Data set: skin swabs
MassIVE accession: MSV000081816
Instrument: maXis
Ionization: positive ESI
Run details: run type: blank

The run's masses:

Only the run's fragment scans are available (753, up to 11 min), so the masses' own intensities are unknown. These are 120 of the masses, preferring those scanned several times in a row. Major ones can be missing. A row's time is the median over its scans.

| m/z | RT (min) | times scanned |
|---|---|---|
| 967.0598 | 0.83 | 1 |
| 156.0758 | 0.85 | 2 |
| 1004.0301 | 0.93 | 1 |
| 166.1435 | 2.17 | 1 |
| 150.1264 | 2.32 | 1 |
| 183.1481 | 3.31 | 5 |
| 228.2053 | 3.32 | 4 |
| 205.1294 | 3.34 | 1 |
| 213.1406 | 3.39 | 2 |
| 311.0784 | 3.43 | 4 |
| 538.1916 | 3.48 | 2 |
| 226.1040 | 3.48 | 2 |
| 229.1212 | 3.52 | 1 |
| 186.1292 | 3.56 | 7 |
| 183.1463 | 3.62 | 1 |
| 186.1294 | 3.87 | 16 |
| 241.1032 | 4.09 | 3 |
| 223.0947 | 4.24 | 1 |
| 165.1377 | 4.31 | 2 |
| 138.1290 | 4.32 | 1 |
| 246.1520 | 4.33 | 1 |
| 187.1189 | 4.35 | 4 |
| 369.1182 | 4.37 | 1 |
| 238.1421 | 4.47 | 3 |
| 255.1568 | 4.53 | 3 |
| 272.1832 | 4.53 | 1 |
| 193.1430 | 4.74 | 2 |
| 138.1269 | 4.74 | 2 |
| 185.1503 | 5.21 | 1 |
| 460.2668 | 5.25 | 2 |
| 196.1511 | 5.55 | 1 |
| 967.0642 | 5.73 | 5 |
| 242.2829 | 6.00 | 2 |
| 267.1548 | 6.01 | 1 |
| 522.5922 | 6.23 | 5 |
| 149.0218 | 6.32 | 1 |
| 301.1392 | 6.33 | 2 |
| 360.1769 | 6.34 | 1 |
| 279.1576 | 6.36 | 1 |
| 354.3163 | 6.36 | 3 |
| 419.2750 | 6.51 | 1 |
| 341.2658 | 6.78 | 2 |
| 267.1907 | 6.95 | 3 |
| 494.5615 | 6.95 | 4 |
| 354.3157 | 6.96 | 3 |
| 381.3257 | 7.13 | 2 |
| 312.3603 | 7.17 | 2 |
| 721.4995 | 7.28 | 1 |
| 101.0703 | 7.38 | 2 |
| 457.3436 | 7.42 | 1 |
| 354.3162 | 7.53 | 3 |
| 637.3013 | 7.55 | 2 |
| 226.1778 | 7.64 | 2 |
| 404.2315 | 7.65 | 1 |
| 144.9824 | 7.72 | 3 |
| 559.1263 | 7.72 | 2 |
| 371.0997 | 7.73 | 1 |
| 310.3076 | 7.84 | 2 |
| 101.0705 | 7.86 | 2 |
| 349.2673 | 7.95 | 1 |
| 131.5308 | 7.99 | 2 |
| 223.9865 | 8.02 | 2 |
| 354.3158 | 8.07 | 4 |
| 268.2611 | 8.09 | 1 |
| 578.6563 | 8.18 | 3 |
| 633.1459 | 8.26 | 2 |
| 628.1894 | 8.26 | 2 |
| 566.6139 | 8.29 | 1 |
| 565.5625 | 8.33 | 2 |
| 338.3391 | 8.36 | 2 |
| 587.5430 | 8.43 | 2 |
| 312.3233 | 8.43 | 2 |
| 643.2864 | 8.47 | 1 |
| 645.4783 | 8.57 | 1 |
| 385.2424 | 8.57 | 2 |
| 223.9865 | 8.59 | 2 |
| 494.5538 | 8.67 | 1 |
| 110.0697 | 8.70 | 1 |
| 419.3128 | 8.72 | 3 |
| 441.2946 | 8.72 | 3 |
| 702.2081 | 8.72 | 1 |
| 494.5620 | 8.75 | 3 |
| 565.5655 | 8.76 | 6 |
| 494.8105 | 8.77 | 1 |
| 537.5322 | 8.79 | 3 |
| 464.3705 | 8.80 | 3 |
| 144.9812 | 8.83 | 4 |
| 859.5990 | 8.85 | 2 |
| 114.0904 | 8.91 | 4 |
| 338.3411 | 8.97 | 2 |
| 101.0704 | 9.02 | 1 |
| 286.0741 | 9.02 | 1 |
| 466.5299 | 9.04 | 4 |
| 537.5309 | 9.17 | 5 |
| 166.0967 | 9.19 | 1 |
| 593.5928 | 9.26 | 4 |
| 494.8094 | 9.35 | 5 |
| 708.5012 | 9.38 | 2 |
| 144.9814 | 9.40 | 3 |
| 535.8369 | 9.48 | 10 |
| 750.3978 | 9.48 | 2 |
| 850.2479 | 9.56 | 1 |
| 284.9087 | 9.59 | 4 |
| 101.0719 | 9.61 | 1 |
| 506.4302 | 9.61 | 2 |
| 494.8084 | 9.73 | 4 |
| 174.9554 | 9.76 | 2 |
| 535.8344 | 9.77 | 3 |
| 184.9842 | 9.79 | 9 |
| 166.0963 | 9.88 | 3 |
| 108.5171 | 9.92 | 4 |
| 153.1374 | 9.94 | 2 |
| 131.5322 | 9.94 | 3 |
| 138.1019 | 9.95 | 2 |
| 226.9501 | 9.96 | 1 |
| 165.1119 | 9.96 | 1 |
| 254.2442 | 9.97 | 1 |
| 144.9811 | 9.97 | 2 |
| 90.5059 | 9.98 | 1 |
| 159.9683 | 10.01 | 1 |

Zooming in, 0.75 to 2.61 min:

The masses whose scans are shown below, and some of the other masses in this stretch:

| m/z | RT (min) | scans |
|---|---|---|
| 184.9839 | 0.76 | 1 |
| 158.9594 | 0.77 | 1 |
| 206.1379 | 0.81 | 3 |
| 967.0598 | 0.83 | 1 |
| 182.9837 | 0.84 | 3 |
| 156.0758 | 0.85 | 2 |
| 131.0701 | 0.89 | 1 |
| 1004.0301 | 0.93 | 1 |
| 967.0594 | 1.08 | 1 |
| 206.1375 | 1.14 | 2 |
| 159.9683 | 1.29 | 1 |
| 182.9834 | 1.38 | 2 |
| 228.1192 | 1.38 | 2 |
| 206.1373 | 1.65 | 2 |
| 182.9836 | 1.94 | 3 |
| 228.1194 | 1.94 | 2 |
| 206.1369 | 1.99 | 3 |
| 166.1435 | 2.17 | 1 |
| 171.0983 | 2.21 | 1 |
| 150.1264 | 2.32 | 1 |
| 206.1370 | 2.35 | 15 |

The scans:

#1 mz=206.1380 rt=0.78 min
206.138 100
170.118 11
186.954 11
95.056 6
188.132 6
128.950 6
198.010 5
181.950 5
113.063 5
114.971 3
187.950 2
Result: Tentative composition C9H20NO4+.

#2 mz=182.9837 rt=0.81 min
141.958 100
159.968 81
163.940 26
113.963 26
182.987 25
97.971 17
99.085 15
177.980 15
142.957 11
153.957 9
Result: Likely inorganic or metal-containing ion.

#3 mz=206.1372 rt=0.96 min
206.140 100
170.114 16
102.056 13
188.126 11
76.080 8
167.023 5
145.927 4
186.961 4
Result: The ion is C9H20NO4+. A better scan would help confirm this.

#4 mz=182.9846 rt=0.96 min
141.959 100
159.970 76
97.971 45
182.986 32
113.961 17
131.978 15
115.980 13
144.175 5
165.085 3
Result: Likely inorganic or metal-containing ion.

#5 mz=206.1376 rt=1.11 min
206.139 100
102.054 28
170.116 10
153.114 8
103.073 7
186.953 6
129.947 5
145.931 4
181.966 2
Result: Tentatively Dexpanthenol, CC(C)(CO)C(O)C(=O)NCCCO (C9H19NO4, [M+H]+).
Possible structures for C9H19NO4 [M+H]+ (probability):
  Dexpanthenol, CC(C)(CO)C(O)C(=O)NCCCO 0.61
  something else 0.39

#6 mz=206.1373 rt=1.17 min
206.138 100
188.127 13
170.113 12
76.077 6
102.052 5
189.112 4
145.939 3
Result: [M+H]+ of C9H19NO4, probably Dexpanthenol, CC(C)(CO)C(O)C(=O)NCCCO.
Possible structures for C9H19NO4 [M+H]+ (probability):
  Dexpanthenol, CC(C)(CO)C(O)C(=O)NCCCO 0.80
  something else 0.20

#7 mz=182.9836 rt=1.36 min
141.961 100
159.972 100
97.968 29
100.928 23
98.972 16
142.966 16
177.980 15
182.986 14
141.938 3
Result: Likely inorganic or metal-containing ion.

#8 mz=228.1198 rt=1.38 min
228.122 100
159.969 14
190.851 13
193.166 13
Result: Tentative composition C9H19NNaO4+. Another ion of the same compound would help confirm this.

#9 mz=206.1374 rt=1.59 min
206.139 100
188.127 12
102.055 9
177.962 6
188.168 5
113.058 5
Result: [M+H]+ of C9H19NO4; a weak lead is Dexpanthenol, CC(C)(CO)C(O)C(=O)NCCCO or something close to it.
Possible structures for C9H19NO4 [M+H]+ (probability):
  Dexpanthenol, CC(C)(CO)C(O)C(=O)NCCCO 0.49
  something else 0.51

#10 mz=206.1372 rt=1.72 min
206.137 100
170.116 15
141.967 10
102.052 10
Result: [M+H]+ of C9H19NO4; a weak lead is Dexpanthenol, CC(C)(CO)C(O)C(=O)NCCCO or something close to it.

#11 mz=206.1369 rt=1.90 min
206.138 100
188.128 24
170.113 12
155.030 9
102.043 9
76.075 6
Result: [M+H]+ of C9H19NO4; a weak lead is Dexpanthenol, CC(C)(CO)C(O)C(=O)NCCCO or something close to it.

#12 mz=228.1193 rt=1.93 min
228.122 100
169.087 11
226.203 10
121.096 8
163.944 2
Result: Tentative composition C9H19NNaO4+. Another ion of the same compound would help confirm this.

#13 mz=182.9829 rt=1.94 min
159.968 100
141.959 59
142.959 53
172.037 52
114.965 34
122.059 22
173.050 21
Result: Likely inorganic or metal-containing ion. A better scan would help confirm this.

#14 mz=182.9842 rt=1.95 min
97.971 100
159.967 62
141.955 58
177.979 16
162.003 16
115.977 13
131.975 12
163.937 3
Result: Likely inorganic or metal-containing ion.

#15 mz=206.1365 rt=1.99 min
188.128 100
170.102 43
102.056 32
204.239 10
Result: Tentatively Dexpanthenol, CC(C)(CO)C(O)C(=O)NCCCO (C9H19NO4, [M+H]+). A better scan would help confirm this.
Possible structures for C9H19NO4 [M+H]+ (probability):
  Dexpanthenol, CC(C)(CO)C(O)C(=O)NCCCO 0.61
  2,4-dihydroxy-N-(3-hydroxypropyl)-2,3-dimethylbutanamide, CC(CO)C(C)(O)C(=O)NCCCO 0.08
  something else 0.31

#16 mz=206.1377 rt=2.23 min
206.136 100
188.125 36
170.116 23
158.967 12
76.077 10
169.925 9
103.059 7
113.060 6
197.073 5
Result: The ion is C9H20NO4+. A better scan would help confirm this.

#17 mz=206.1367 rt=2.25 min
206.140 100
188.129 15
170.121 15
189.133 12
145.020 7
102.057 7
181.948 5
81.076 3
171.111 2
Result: Tentative composition C9H20NO4+. A better scan would help confirm this.

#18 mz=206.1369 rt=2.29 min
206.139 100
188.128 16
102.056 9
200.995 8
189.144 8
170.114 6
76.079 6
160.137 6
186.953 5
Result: Tentatively Dexpanthenol, CC(C)(CO)C(O)C(=O)NCCCO (C9H19NO4, [M+H]+).

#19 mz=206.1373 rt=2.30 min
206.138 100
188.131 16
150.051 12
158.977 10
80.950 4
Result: Tentative composition C9H20NO4+.

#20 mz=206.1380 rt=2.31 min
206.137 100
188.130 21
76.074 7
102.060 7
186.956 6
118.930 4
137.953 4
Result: [M+H]+ of C9H19NO4; a weak lead is Dexpanthenol, CC(C)(CO)C(O)C(=O)NCCCO or something close to it.
Possible structures for C9H19NO4 [M+H]+ (probability):
  Dexpanthenol, CC(C)(CO)C(O)C(=O)NCCCO 0.32
  something else 0.68

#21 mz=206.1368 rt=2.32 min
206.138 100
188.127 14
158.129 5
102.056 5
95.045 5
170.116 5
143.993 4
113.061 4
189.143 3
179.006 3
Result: Tentatively Dexpanthenol, CC(C)(CO)C(O)C(=O)NCCCO (C9H19NO4, [M+H]+).
Possible structures for C9H19NO4 [M+H]+ (probability):
  Dexpanthenol, CC(C)(CO)C(O)C(=O)NCCCO 0.52
  something else 0.48

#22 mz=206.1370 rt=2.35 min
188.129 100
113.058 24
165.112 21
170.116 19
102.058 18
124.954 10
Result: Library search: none. Candidate ion formulas, none certain: C9H20NO4+, score 0.90. If right, neutral C9H19NO4, [M+H]+. Mass differences fit 2 H2O to 170.116.

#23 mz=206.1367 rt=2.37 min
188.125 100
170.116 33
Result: The ion is C9H20NO4+. A better scan would help confirm this.

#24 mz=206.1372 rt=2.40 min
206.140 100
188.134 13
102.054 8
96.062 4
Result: The ion is C9H20NO4+. A better scan would help confirm this.

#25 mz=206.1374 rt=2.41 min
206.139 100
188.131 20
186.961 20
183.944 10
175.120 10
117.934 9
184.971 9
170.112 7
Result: The ion is C9H20NO4+. A better scan would help confirm this.

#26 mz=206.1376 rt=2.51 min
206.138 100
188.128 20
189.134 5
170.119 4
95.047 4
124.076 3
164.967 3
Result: C9H20NO4+; most likely C9H19NO4 as [M+H]+. No structure assigned. A better scan would help confirm this.
Possible structures for C9H19NO4 [M+H]+ (probability):
  Dexpanthenol, CC(C)(CO)C(O)C(=O)NCCCO 0.35
  2-(hydroxymethyl)-6-propylpiperidine-3,4,5-triol, CCCC1NC(CO)C(O)C(O)C1O 0.10
  something else 0.55

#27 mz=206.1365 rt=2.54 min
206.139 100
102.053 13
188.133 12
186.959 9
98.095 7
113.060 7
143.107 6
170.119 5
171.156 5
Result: Tentative composition C9H20NO4+. A better scan would help confirm this.
Possible structures for C9H19NO4 [M+H]+ (probability):
  Dexpanthenol, CC(C)(CO)C(O)C(=O)NCCCO 0.17
  something else 0.83

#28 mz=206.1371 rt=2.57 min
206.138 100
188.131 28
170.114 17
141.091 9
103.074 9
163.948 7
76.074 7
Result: The ion is C9H20NO4+. A better scan would help confirm this.

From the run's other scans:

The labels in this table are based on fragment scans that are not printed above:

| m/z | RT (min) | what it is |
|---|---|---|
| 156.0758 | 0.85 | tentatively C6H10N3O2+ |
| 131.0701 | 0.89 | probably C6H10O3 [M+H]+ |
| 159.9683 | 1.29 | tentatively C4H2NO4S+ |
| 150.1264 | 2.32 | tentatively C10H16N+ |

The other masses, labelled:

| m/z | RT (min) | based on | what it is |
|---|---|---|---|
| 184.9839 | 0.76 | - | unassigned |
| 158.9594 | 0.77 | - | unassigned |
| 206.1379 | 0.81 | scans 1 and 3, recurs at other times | tentatively C9H20NO4+ (perhaps background, or a peak's tail) |
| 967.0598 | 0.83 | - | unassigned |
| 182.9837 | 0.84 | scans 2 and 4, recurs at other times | probably an inorganic or metal-containing ion (perhaps background, or a peak's tail) |
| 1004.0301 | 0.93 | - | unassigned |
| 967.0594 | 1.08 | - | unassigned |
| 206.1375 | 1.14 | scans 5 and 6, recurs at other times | likely Dexpanthenol, C9H19NO4 [M+H]+ (perhaps background, or a peak's tail) |
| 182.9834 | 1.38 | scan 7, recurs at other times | probably an inorganic or metal-containing ion (perhaps background, or a peak's tail) |
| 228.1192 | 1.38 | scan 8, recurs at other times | tentatively C9H19NNaO4+ (perhaps background, or a peak's tail) |
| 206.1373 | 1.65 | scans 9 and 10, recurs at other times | tentatively Dexpanthenol or an isomer, C9H19NO4 [M+H]+ (perhaps background, or a peak's tail) |
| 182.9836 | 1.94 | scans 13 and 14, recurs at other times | probably an inorganic or metal-containing ion (perhaps background, or a peak's tail) |
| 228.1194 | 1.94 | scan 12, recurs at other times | tentatively C9H19NNaO4+ (perhaps background, or a peak's tail) |
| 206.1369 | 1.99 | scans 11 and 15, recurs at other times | tentatively Dexpanthenol or an isomer, C9H19NO4 [M+H]+ (perhaps background, or a peak's tail) |
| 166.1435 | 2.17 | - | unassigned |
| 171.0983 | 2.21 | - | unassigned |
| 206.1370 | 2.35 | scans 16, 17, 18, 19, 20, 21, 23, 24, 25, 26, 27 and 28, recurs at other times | tentatively Dexpanthenol, C9H19NO4 [M+H]+ (perhaps background, or a peak's tail) |